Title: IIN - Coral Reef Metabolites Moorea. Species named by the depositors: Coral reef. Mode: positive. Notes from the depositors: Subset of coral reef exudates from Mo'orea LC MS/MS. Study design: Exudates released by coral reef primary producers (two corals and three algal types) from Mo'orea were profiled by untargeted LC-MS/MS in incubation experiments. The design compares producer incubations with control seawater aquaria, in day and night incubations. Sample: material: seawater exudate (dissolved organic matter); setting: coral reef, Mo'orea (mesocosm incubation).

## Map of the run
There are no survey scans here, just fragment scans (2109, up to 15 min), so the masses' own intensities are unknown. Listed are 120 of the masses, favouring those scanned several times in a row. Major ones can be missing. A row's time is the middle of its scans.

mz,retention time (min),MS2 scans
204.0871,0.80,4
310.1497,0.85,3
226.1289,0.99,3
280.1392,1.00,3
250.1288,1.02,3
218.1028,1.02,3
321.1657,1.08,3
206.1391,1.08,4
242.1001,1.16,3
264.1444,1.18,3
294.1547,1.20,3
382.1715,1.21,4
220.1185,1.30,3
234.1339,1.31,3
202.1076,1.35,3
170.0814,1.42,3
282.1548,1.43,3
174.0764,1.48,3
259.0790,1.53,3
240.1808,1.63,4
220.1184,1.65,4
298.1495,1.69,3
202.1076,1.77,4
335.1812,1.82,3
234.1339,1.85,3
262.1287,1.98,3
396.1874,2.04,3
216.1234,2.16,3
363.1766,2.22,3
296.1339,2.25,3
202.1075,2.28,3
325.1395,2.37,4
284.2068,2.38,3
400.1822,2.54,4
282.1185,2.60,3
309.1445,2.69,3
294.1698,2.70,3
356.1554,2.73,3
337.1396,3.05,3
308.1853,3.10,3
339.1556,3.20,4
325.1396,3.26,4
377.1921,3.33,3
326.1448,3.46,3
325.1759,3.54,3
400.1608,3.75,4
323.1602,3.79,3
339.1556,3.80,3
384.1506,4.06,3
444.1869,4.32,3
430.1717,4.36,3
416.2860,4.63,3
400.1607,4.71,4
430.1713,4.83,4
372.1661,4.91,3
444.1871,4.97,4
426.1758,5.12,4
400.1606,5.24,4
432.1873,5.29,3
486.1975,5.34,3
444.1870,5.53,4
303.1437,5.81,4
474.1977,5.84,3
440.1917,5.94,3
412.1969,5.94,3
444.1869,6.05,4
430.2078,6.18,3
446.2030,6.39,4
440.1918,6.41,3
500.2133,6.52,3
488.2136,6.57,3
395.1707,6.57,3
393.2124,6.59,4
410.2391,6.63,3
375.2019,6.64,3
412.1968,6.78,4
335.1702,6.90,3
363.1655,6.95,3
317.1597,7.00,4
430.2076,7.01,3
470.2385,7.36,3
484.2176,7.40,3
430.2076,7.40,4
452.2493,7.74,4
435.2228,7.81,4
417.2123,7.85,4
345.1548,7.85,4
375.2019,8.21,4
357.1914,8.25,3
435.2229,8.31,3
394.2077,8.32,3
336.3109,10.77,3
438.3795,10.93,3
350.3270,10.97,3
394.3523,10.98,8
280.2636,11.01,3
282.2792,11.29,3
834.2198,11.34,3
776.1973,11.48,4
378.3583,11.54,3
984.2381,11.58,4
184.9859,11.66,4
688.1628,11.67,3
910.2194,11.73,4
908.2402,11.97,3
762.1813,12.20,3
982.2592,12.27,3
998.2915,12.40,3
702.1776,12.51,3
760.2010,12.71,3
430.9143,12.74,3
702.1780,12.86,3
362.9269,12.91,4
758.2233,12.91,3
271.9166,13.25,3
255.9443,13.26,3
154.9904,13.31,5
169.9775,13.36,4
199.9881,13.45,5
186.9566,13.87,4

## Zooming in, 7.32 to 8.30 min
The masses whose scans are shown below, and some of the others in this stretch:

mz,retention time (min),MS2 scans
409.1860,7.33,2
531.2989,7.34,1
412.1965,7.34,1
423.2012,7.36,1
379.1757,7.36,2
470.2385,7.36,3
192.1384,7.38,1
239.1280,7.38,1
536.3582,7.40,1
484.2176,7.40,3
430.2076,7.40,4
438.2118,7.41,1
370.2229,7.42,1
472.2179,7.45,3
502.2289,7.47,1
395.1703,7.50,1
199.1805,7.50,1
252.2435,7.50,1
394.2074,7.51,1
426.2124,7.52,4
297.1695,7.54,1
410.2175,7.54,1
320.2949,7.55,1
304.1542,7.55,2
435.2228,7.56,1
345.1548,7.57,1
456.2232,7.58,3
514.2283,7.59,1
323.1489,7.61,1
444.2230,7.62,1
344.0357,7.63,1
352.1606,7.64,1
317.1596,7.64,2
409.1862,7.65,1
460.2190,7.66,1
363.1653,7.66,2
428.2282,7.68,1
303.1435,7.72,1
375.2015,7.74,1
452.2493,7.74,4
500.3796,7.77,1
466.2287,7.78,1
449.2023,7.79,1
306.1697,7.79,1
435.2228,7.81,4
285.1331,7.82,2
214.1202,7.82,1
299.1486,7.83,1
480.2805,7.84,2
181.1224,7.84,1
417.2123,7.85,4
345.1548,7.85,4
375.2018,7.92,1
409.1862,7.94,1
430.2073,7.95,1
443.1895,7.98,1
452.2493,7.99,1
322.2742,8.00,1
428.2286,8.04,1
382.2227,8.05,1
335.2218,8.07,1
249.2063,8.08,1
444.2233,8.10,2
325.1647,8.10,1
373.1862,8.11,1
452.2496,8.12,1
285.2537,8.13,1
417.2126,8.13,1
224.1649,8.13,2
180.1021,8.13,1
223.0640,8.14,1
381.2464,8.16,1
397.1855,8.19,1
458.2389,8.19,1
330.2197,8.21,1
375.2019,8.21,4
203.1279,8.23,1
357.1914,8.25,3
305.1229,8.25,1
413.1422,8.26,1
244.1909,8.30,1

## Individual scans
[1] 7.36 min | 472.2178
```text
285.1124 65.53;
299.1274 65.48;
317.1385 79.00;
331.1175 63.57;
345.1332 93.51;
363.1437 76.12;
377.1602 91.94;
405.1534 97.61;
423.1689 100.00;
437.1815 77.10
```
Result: Ion C22H34NO10+, likely [M+NH4]+ of C22H30O10; structure open. Confidence 0.94.
Annotated peaks:
- 437.1815 C22H29O9+ (loss of H2O + NH3)
- 405.1534 C21H25O8+
- 377.1602 C20H25O7+
- 363.1437 C19H23O7+
- 345.1332 C19H21O6+

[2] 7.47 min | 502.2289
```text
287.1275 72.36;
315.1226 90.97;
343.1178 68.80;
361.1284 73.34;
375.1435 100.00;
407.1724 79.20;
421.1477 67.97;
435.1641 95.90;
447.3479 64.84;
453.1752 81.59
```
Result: Probably not a sample metabolite as such: calcium adduct ion, CaC18H39N4O8Na+. Confidence 0.50.

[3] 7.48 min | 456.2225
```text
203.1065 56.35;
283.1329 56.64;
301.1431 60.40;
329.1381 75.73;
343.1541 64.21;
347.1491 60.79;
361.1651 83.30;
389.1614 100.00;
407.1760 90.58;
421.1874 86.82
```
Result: Ion C22H34NO9+, likely [M+NH4]+ of C22H30O9; structure open. Confidence 0.95.
Annotated peaks:
- 421.1874 C22H29O8+ (loss of H2O + NH3)
- 389.1614 C21H25O7+
- 361.1651 C20H25O6+
- 347.1491 C19H23O6+
- 343.1541 C20H23O5+
- 329.1381 C19H21O5+
- 203.1065 C13H15O2+

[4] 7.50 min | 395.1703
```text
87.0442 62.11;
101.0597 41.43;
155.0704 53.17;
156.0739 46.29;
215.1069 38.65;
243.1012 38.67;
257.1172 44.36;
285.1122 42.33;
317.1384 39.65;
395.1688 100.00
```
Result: Ion formula probably C20H27O8+. Confidence 0.89.
Annotated peaks:
- 395.1688 C20H27O8+ precursor
- 317.1384 C18H21O5+ (loss of C2H6O3)
- 285.1122 C17H17O4+
- 257.1172 C16H17O3+
- 243.1012 C15H15O3+
- 215.1069 C14H15O2+
- 155.0704 C8H11O3+
- 101.0597 C5H9O2+
- 87.0442 C4H7O2+

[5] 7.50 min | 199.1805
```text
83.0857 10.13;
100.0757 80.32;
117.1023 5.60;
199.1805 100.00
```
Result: Ion C11H23N2O+, likely [M+H]+ of C11H22N2O; structure open. Confidence 0.94.
Ranked candidates for C11H22N2O [M+H]+:
- O=CNCCCCNC1CCCCC1 (in silico) (0.07)
- 5-(cyclohexylamino)pentanamide, NC(=O)CCCCNC1CCCCC1 (0.04)
- N-[3-(cyclohexylamino)propyl]acetamide, CC(=O)NCCCNC1CCCCC1 (in silico) (0.04)
- other (0.85)
Annotated peaks:
- 199.1805 C11H23N2O+ precursor
- 117.1023 C5H13N2O+ (loss of C6H10)
- 100.0757 C5H10NO+ (loss of C6H13N)
- 83.0857 C6H11+

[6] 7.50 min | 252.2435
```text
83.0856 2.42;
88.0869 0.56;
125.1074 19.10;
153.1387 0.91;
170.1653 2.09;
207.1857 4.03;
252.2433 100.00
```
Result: [M+H]+ of C15H29N3; best candidate, uncertain: 2,3-dicyclohexyl-1,1-dimethylguanidine, CN(C)C(=NC1CCCCC1)NC1CCCCC1. Confidence 0.51.
Ranked candidates for C15H29N3 [M+H]+:
- 2,3-dicyclohexyl-1,1-dimethylguanidine, CN(C)C(=NC1CCCCC1)NC1CCCCC1 (0.51)
- other (0.49)
Annotated peaks:
- 252.2433 C15H30N3+ precursor
- 207.1857 C13H23N2+ (loss of C2H7N)
- 170.1653 C9H20N3+ (loss of C6H10)
- 153.1387 C9H17N2+ (loss of C6H13N)
- 125.1074 C7H13N2+
- 83.0856 C6H11+

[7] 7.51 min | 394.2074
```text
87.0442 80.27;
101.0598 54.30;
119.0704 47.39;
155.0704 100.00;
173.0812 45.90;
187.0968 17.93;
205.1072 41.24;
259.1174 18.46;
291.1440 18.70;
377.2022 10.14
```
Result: Ion C17H32NO9+, likely [M+NH4]+ of C17H28O9; structure open. Confidence 0.99. Likely class: Carboxylic acids and derivatives.
Annotated peaks:
- 291.1440 C13H23O7+
- 259.1174 C12H19O6+
- 205.1072 C9H17O5+
- 187.0968 C9H15O4+
- 173.0812 C8H13O4+
- 155.0704 C8H11O3+
- 119.0704 C5H11O3+
- 101.0598 C5H9O2+
- 87.0442 C4H7O2+

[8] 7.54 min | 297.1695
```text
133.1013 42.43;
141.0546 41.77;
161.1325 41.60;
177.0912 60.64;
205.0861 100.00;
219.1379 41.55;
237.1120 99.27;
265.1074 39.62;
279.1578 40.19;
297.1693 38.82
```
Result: Ion C16H25O5+, likely [M+H]+ of C16H24O5; structure open. Confidence 0.87.
Annotated peaks:
- 297.1693 C16H25O5+ precursor
- 237.1120 C13H17O4+ (loss of C3H8O)
- 219.1379 C14H19O2+ (loss of C2H6O3)
- 177.0912 C11H13O2+
- 161.1325 C12H17+
- 141.0546 C7H9O3+
- 133.1013 C10H13+

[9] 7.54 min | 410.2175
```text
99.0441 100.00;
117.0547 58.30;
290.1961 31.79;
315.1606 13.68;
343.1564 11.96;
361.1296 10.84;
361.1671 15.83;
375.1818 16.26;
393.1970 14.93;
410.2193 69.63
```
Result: Ion formula C21H32NO7+; adduct and structure open. Confidence 0.96.
Annotated peaks:
- 410.2193 C21H32NO7+ precursor
- 375.1818 C21H27O6+ (loss of H2O + NH3)
- 315.1606 C19H23O4+
- 290.1961 C14H28NO5+
- 117.0547 C5H9O3+
- 99.0441 C5H7O2+

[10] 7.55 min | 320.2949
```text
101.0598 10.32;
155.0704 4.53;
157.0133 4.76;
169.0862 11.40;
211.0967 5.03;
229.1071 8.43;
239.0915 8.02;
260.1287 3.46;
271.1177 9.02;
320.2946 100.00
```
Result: By mass alone: 101.0598 C5H9O2+.

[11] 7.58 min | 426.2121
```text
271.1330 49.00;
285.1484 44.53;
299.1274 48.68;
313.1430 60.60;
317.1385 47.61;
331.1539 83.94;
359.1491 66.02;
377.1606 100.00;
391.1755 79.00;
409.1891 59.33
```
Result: Ion C21H32NO8+, likely [M+NH4]+ of C21H28O8; structure open. Confidence 0.95.
Annotated peaks:
- 391.1755 C21H27O7+ (loss of H2O + NH3)
- 377.1606 C20H25O7+
- 359.1491 C20H23O6+
- 331.1539 C19H23O5+
- 317.1385 C18H21O5+
- 313.1430 C19H21O4+
- 299.1274 C18H19O4+
- 285.1484 C18H21O3+

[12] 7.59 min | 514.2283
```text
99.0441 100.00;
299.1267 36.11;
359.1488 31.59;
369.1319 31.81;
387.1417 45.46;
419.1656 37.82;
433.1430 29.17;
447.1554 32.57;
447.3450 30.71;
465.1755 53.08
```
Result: By mass alone: 99.0441 C5H7O2+.

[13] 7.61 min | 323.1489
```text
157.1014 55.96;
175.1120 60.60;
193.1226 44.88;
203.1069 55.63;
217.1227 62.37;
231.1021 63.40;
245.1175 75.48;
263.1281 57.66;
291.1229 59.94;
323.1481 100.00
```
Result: Ion C17H23O6+, likely [M+H]+ of C17H22O6; structure open. Confidence 0.71.
Annotated peaks:
- 323.1481 C17H23O6+ precursor
- 291.1229 C16H19O5+ (loss of CH4O)
- 263.1281 C15H19O4+ (loss of C2H4O2)
- 245.1175 C15H17O3+ (loss of C2H6O3)
- 231.1021 C14H15O3+ (loss of C3H8O3)
- 217.1227 C14H17O2+
- 203.1069 C13H15O2+
- 193.1226 C12H17O2+
- 175.1120 C12H15O+
- 157.1014 C12H13+

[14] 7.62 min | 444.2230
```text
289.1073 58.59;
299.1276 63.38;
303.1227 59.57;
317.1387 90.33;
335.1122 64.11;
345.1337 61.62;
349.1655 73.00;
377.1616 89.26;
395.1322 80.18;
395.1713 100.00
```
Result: Ion C21H34NO9+, likely [M+NH4]+ of C21H30O9; structure open.

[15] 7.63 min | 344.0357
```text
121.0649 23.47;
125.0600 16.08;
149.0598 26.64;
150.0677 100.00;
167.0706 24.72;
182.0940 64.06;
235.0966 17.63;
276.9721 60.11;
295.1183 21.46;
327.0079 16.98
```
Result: Candidate ion formulas, none certain: C14H15ClNO5S+ 0.31. Losses from the precursor: NH3 to 327.0079. By mass alone: 125.0600 C7H9O2+, 121.0649 C8H9O+.

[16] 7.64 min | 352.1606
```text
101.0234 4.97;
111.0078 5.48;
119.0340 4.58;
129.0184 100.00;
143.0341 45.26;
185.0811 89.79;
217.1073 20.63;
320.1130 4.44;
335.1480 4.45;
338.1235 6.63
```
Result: [M+NH4]+ of C14H22O9; a weak lead is CCCCOC(=O)COC(=O)CC(O)(CC(=O)OC)C(=O)OC or something close to it. Confidence 0.53.
Annotated peaks:
- 217.1073 C10H17O5+
- 185.0811 C9H13O4+
- 143.0341 C6H7O4+
- 129.0184 C5H5O4+
- 119.0340 C4H7O4+
- 111.0078 C5H3O3+
- 101.0234 C4H5O3+

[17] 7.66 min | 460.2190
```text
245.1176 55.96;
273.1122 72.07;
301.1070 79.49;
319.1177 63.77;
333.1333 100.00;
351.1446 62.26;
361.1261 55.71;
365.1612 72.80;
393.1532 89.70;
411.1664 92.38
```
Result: Ion C21H34NO10+, likely [M+NH4]+ of C21H30O10; structure open. Confidence 0.90.
Annotated peaks:
- 411.1664 C20H27O9+
- 393.1532 C20H25O8+
- 365.1612 C19H25O7+
- 351.1446 C18H23O7+
- 333.1333 C18H21O6+
- 245.1176 C15H17O3+

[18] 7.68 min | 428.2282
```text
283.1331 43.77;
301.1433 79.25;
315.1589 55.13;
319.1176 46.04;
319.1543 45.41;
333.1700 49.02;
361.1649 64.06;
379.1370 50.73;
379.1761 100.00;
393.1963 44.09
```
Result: Ion C21H34NO8+, likely [M+NH4]+ of C21H30O8; structure open. Confidence 0.96.
Annotated peaks:
- 379.1761 C20H27O7+
- 361.1649 C20H25O6+
- 333.1700 C19H25O5+
- 319.1543 C18H23O5+
- 315.1589 C19H23O4+
- 301.1433 C18H21O4+
- 283.1331 C18H19O3+

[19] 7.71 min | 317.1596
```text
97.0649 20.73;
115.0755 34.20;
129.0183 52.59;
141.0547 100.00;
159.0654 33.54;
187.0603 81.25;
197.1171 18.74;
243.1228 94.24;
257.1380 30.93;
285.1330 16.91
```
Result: Ion formula C15H25O7+; adduct and structure open. Confidence 0.99.
Annotated peaks:
- 285.1330 C14H21O6+ (loss of CH4O)
- 257.1380 C13H21O5+ (loss of C2H4O2)
- 243.1228 C12H19O5+ (loss of C3H6O2)
- 197.1171 C11H17O3+
- 187.0603 C8H11O5+
- 159.0654 C7H11O4+
- 141.0547 C7H9O3+
- 129.0183 C5H5O4+
- 115.0755 C6H11O2+
- 97.0649 C6H9O+

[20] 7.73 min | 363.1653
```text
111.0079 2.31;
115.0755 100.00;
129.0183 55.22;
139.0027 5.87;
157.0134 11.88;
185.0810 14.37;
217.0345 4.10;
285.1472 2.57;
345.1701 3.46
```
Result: Ion C16H27O9+, likely [M+H]+ of C16H26O9; structure open. Confidence 0.97.
Annotated peaks:
- 217.0345 C8H9O7+
- 185.0810 C9H13O4+
- 157.0134 C6H5O5+
- 129.0183 C5H5O4+
- 115.0755 C6H11O2+

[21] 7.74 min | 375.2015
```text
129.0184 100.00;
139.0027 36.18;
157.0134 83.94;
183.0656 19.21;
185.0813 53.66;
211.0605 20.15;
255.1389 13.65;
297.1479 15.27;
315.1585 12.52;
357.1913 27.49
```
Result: Ion C18H31O8+, likely [M+H]+ of C18H30O8; structure open. Confidence 0.91.
Annotated peaks:
- 357.1913 C18H29O7+ (loss of H2O)
- 255.1389 C17H19O2+
- 185.0813 C9H13O4+
- 183.0656 C9H11O4+
- 157.0134 C6H5O5+
- 129.0184 C5H5O4+

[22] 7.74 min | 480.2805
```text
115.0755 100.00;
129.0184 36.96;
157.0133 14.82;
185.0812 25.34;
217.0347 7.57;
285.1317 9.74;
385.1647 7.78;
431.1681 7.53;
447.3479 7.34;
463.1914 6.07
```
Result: Ion C22H42NO10+, likely [M+NH4]+ of C22H38O10; structure open. Confidence 0.95.
Annotated peaks:
- 217.0347 C8H9O7+
- 185.0812 C9H13O4+
- 157.0133 C6H5O5+
- 129.0184 C5H5O4+
- 115.0755 C6H11O2+

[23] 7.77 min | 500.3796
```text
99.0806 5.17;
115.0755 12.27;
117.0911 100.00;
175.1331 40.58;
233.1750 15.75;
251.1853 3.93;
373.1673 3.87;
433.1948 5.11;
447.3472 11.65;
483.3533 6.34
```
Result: Likely PPG (8), CC(O)COC(C)COC(C)COC(C)COC(C)COC(C)COC(C)COC(C)CO (C24H50O9, [M+NH4]+). Confidence 0.73. Likely class: Organooxygen compounds.
Ranked candidates for C24H50O9 [M+NH4]+:
- PPG (8), CC(O)COC(C)COC(C)COC(C)COC(C)COC(C)COC(C)COC(C)CO (0.73)
- OCCCOCCCOCCCOCCCOCCCOCCCOCCCOCCCO (0.05)
- CC(O)COC(C)COC(C)COC(C)COCC(C)OCC(C)OCC(C)OCC(C)O (0.04)
- other (0.18)
Annotated peaks:
- 483.3533 C24H51O9+ (loss of NH3)
- 233.1750 C12H25O4+
- 175.1331 C9H19O3+
- 117.0911 C6H13O2+
- 115.0755 C6H11O2+
- 99.0806 C6H11O+

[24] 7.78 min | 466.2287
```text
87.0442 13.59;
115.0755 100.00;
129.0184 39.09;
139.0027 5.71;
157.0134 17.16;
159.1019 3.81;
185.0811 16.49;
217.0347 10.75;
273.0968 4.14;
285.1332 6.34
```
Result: Ion C20H36NO11+, likely [M+NH4]+ of C20H32O11; structure open. Confidence 0.99.
Annotated peaks:
- 285.1332 C14H21O6+
- 273.0968 C12H17O7+
- 217.0347 C8H9O7+
- 185.0811 C9H13O4+
- 157.0134 C6H5O5+
- 129.0184 C5H5O4+
- 115.0755 C6H11O2+
- 87.0442 C4H7O2+

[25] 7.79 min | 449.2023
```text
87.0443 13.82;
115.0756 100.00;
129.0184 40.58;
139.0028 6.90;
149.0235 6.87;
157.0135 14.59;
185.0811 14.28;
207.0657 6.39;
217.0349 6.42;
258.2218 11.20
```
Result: Elutes with scan 24, and the two masses fit one molecule, C20H32O11, as [M+NH4]+ there and [M+H]+ here. That would make the ion C20H33O11+.
Annotated peaks:
- 217.0349 C8H9O7+
- 207.0657 C11H11O4+
- 185.0811 C9H13O4+
- 157.0135 C6H5O5+
- 149.0235 C8H5O3+
- 129.0184 C5H5O4+
- 115.0756 C6H11O2+
- 87.0443 C4H7O2+

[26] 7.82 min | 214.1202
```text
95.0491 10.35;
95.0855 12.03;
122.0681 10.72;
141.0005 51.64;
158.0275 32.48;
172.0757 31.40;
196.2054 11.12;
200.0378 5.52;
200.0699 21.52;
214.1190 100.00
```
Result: By mass alone: 95.0855 C7H11+, 95.0491 C6H7O+.

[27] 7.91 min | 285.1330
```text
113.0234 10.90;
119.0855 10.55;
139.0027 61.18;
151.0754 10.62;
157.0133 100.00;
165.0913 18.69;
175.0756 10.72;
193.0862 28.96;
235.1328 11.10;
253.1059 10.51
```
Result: Ion formula C14H21O6+; adduct and structure open. Confidence 0.99.
Annotated peaks:
- 193.0862 C11H13O3+ (loss of C3H8O3)
- 175.0756 C11H11O2+
- 165.0913 C10H13O2+
- 157.0133 C6H5O5+
- 151.0754 C9H11O2+
- 119.0855 C9H11+
- 113.0234 C5H5O3+

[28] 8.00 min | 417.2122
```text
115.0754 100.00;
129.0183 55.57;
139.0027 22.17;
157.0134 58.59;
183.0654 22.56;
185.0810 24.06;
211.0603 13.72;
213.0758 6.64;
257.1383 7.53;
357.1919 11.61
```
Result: Ion formula C20H33O9+; adduct and structure open. Confidence 0.96.
Annotated peaks:
- 357.1919 C18H29O7+ (loss of C2H4O2)
- 257.1383 C13H21O5+
- 213.0758 C10H13O5+
- 211.0603 C10H11O5+
- 185.0810 C9H13O4+
- 183.0654 C9H11O4+
- 157.0134 C6H5O5+
- 129.0183 C5H5O4+
- 115.0754 C6H11O2+

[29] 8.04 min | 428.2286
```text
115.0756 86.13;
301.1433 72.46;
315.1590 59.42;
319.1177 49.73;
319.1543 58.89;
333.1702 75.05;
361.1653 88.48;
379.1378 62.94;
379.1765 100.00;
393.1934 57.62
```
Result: Ion C21H34NO8+, likely [M+NH4]+ of C21H30O8; structure open. Confidence 0.96.
Annotated peaks:
- 379.1765 C20H27O7+
- 361.1653 C20H25O6+
- 333.1702 C19H25O5+
- 319.1543 C18H23O5+
- 315.1590 C19H23O4+
- 301.1433 C18H21O4+
- 115.0756 C6H11O2+

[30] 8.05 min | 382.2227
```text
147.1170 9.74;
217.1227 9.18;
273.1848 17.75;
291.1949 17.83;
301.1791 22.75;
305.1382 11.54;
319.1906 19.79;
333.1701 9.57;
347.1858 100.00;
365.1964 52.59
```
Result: Ion C20H32NO6+, likely [M+NH4]+ of C20H28O6; structure open. Confidence 0.99.
Annotated peaks:
- 365.1964 C20H29O6+ (loss of NH3)
- 347.1858 C20H27O5+ (loss of H2O + NH3)
- 333.1701 C19H25O5+
- 319.1906 C19H27O4+ (loss of CH5NO2)
- 305.1382 C17H21O5+
- 301.1791 C19H25O3+
- 291.1949 C18H27O3+ (loss of C2H5NO3)
- 273.1848 C18H25O2+
- 217.1227 C14H17O2+
- 147.1170 C11H15+

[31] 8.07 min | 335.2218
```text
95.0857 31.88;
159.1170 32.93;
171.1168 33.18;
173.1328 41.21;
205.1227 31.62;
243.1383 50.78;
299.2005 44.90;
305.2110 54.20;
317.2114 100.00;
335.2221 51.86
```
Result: Ion formula C20H31O4+; adduct and structure open. Confidence 1.00.
Annotated peaks:
- 335.2221 C20H31O4+ precursor
- 317.2114 C20H29O3+ (loss of H2O)
- 305.2110 C19H29O3+ (loss of CH2O)
- 299.2005 C20H27O2+ (loss of 2 H2O)
- 205.1227 C13H17O2+
- 173.1328 C13H17+
- 171.1168 C13H15+
- 159.1170 C12H15+
- 95.0857 C7H11+

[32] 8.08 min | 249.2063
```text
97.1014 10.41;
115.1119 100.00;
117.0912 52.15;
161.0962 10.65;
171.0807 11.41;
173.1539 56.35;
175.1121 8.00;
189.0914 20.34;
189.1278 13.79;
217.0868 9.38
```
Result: Ion C13H29O4+, likely [M+H]+ of C13H28O4; structure open. Confidence 0.99. Likely class: Organooxygen compounds.
Annotated peaks:
- 173.1539 C10H21O2+ (loss of C3H8O2)
- 117.0912 C6H13O2+
- 115.1119 C7H15O+
- 97.1014 C7H13+

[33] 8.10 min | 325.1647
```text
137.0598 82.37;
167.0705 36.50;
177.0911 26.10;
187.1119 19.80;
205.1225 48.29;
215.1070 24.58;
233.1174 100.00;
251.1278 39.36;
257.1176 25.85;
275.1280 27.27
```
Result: Ion C17H25O6+, likely [M+H]+ of C17H24O6; structure open. Confidence 0.87.
Annotated peaks:
- 275.1280 C16H19O4+
- 257.1176 C16H17O3+
- 251.1278 C14H19O4+ (loss of C3H6O2)
- 233.1174 C14H17O3+ (loss of C3H8O3)
- 215.1070 C14H15O2+
- 205.1225 C13H17O2+
- 187.1119 C13H15O+
- 177.0911 C11H13O2+
- 167.0705 C9H11O3+
- 137.0598 C8H9O2+

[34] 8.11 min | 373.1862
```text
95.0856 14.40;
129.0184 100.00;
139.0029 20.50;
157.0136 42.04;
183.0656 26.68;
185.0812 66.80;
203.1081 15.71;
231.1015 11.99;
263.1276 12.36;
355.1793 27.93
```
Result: Ion formula probably C18H29O8+. May be an in-source fragment. Confidence 0.81.
Annotated peaks:
- 263.1276 C15H19O4+
- 185.0812 C9H13O4+
- 183.0656 C9H11O4+
- 157.0136 C6H5O5+
- 129.0184 C5H5O4+
- 95.0856 C7H11+

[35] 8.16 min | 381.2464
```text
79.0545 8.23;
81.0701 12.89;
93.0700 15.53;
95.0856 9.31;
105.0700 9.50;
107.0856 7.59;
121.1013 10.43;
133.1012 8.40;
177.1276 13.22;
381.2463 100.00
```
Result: Candidate ion formulas, none certain: C22H37O3S+ 0.52. Assuming C22H37O3S+: peaks explained: 177.1276 C12H17O+, 133.1012 C10H13+, 121.1013 C9H13+, 107.0856 C8H11+, 105.0700 C8H9+, 95.0856 C7H11+, 93.0700 C7H9+, 81.0701 C6H9+, 79.0545 C6H7+.

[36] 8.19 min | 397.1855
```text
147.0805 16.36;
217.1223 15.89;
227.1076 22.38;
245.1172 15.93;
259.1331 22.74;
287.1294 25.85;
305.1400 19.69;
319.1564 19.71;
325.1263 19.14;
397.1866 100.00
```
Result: Ion C20H29O8+, likely [M+H]+ of C20H28O8; structure open. Confidence 0.96.
Annotated peaks:
- 397.1866 C20H29O8+ precursor
- 259.1331 C16H19O3+
- 245.1172 C15H17O3+
- 217.1223 C14H17O2+
- 147.0805 C10H11O+

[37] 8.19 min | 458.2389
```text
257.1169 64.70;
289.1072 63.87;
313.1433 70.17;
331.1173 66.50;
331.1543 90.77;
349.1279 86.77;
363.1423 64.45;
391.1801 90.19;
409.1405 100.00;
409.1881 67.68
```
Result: Probably not a sample metabolite as such: calcium adduct ion, CaC17H39N4O6Na+. Confidence 0.77.

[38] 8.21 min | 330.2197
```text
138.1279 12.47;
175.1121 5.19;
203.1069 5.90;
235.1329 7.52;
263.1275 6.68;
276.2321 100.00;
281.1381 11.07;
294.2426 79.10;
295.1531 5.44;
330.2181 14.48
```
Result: Losses from the precursor: HCl to 294.2426. By mass alone: 138.1279 C9H16N+.

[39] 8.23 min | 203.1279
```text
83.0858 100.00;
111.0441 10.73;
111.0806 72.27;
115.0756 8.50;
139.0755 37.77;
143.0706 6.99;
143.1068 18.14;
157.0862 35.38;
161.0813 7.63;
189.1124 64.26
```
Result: Ion C10H19O4+, likely [M+H]+ of C10H18O4; structure open. Confidence 0.98.
Ranked candidates for C10H18O4 [M+H]+:
- 8-ethoxy-8-oxooctanoic acid, CCOC(=O)CCCCCCC(=O)O (0.18)
- Dimethyl suberate, COC(=O)CCCCCCC(=O)OC (0.13)
- Sebacic acid, O=C(O)CCCCCCCCC(=O)O (0.09)
- COC(=O)CCCCCCCC(=O)O (0.08)
- other (0.52)
Annotated peaks:
- 189.1124 C9H17O4+ (loss of CH2)
- 161.0813 C7H13O4+ (loss of C3H6)
- 157.0862 C8H13O3+ (loss of C2H6O)
- 143.1068 C8H15O2+ (loss of C2H4O2)
- 143.0706 C7H11O3+ (loss of C3H8O)
- 139.0755 C8H11O2+
- 115.0756 C6H11O2+ (loss of C4H8O2)
- 111.0806 C7H11O+ (loss of C3H8O3)
- 111.0441 C6H7O2+
- 83.0858 C6H11+

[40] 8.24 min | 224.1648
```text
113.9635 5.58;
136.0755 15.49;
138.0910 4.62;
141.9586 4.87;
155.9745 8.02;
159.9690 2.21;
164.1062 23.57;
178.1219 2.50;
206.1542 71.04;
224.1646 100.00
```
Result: Ion C13H22NO2+, likely [M+H]+ of C13H21NO2; structure open. Confidence 0.84.
Annotated peaks:
- 224.1646 C13H22NO2+ precursor
- 206.1542 C13H20NO+ (loss of H2O)
- 164.1062 C10H14NO+ (loss of C3H8O)
- 138.0910 C8H12NO+ (loss of C5H10O)
- 136.0755 C8H10NO+ (loss of C5H12O)

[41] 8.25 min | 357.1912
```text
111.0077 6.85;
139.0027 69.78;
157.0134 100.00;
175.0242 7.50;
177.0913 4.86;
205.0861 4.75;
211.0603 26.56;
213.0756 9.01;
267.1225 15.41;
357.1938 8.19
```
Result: Ion C18H29O7+, likely [M+H]+ of C18H28O7; structure open. Confidence 0.82.
Annotated peaks:
- 357.1938 C18H29O7+ precursor
- 267.1225 C14H19O5+ (loss of C4H10O2)
- 213.0756 C10H13O5+
- 211.0603 C10H11O5+
- 177.0913 C11H13O2+
- 175.0242 C6H7O6+
- 157.0134 C6H5O5+
- 111.0077 C5H3O3+

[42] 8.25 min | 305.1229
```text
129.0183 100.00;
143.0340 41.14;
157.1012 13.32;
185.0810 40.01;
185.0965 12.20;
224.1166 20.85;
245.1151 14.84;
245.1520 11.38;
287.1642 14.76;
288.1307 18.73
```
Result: Ion C13H21O8+, likely [M+H]+ of C13H20O8; structure open. Confidence 0.93.
Annotated peaks:
- 185.0810 C9H13O4+
- 157.1012 C12H13+
- 143.0340 C6H7O4+
- 129.0183 C5H5O4+

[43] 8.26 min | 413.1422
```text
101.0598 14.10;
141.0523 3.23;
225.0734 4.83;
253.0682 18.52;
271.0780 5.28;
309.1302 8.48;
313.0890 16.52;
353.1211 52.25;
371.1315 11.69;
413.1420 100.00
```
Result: Ion C17H26NaO10+, likely [M+Na]+ of C17H26O10; structure open. Confidence 0.98. Likely class: Carboxylic acids and derivatives.
Annotated peaks:
- 413.1420 C17H26NaO10+ precursor
- 371.1315 C15H24NaO9+ (loss of C2H2O)
- 353.1211 C15H22NaO8+ (loss of C2H4O2)
- 313.0890 C12H18NaO8+
- 309.1302 C14H22NaO6+
- 253.0682 C10H14NaO6+
- 225.0734 C9H14NaO5+
- 141.0523 C5H10NaO3+
- 101.0598 C5H9O2+

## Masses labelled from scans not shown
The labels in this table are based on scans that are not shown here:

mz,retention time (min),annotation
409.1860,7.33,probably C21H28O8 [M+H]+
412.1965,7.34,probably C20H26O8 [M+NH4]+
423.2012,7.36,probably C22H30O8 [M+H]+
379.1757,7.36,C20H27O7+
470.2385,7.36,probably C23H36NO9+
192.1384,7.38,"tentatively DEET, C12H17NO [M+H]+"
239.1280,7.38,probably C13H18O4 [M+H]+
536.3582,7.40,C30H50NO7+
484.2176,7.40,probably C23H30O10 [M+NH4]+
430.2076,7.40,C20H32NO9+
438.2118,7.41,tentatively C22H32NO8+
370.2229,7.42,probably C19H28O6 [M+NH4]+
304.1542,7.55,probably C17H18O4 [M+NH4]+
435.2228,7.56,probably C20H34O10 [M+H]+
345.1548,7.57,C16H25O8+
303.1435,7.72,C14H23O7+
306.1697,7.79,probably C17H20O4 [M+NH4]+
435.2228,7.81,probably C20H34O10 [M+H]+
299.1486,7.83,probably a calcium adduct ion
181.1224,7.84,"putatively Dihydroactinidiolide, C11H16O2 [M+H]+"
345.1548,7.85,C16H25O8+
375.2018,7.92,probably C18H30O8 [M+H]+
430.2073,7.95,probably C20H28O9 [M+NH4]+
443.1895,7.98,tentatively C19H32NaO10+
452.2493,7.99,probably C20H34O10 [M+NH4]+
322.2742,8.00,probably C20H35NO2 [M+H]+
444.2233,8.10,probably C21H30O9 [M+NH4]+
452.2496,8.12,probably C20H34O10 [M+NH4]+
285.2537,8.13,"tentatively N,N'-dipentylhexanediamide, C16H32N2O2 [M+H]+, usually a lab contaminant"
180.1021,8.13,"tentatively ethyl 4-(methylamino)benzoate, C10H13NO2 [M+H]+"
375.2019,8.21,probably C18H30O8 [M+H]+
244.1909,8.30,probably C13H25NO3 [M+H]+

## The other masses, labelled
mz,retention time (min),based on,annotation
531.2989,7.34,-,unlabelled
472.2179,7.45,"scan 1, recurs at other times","probably C22H30O10 [M+NH4]+ (perhaps background, or a peak's tail)"
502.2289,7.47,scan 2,probably a calcium adduct ion
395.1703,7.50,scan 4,tentatively C20H27O8+
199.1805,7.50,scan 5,probably C11H22N2O [M+H]+
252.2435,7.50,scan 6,"tentatively 2,3-dicyclohexyl-1,1-dimethylguanidine, C15H29N3 [M+H]+, usually a lab contaminant"
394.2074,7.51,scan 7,probably C17H28O9 [M+NH4]+
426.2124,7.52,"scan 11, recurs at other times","probably C21H28O8 [M+NH4]+ (perhaps background, or a peak's tail)"
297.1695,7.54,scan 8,probably C16H24O5 [M+H]+
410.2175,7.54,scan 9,C21H32NO7+
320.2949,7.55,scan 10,unlabelled
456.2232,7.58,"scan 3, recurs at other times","probably C22H30O9 [M+NH4]+ (perhaps background, or a peak's tail)"
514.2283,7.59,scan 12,unlabelled
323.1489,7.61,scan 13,probably C17H22O6 [M+H]+
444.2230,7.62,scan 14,probably C21H30O9 [M+NH4]+
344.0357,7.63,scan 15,unlabelled
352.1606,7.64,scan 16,"tentatively CCCCOC(=O)COC(=O)CC(O)(CC(=O)OC)C(=O)OC or an isomer, C14H22O9 [M+NH4]+, usually a lab contaminant"
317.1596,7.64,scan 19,C15H25O7+
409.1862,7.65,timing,probably [M+H-H2O]+ of the molecule that gives 444.2230 (C21H30O9)
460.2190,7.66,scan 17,probably C21H30O10 [M+NH4]+
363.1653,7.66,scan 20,probably C16H26O9 [M+H]+
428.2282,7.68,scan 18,probably C21H30O8 [M+NH4]+
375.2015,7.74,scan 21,probably C18H30O8 [M+H]+
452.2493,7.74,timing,probably [M+NH4]+ of the molecule that gives 435.2228 (C20H34O10)
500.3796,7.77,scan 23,"likely PPG (8), C24H50O9 [M+NH4]+, usually a lab contaminant"
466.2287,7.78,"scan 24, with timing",probably [M+NH4]+ of the molecule that gives 449.2023 (C20H32O11)
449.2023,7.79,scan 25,probably C20H32O11 [M+H]+
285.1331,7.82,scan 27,C14H21O6+
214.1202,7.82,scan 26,unlabelled
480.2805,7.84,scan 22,probably C22H38O10 [M+NH4]+
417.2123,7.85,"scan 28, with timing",probably [M+H-H2O]+ of the molecule that gives 435.2228 (C20H34O10)
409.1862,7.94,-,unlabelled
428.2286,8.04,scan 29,probably C21H30O8 [M+NH4]+
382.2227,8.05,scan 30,probably C20H28O6 [M+NH4]+
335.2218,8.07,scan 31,C20H31O4+
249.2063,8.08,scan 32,probably C13H28O4 [M+H]+
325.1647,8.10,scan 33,probably C17H24O6 [M+H]+
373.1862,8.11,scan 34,tentatively C18H29O8+
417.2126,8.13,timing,probably [M+H-H2O]+ of the molecule that gives 452.2496 (C20H34O10)
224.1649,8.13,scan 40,probably C13H21NO2 [M+H]+
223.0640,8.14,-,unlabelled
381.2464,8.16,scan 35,unlabelled
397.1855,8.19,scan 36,probably C20H28O8 [M+H]+
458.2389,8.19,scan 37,probably a calcium adduct ion
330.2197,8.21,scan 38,unlabelled
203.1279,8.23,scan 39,probably C10H18O4 [M+H]+
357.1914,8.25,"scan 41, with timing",probably [M+H-H2O]+ of the molecule that gives 375.2019 (C18H30O8)
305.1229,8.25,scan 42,probably C13H20O8 [M+H]+
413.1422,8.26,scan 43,probably C17H26O10 [M+Na]+

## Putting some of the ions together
- At 7.62 min, 2 masses probably come from one molecule, C21H30O9: 444.2230 [M+NH4]+ and 409.1862 [M+H-H2O]+.
- At 7.79 min, 2 masses probably come from one molecule, C20H32O11: 449.2023 [M+H]+ and 466.2287 [M+NH4]+.
- At 7.81 min, 3 masses probably come from one molecule, C20H34O10: 435.2228 [M+H]+, 452.2493 [M+NH4]+ and 417.2123 [M+H-H2O]+.
- At 8.12 min, 2 masses probably come from one molecule, C20H34O10: 452.2496 [M+NH4]+ and 417.2126 [M+H-H2O]+.
- At 8.21 min, 2 masses probably come from one molecule, C18H30O8: 375.2019 [M+H]+ and 357.1914 [M+H-H2O]+.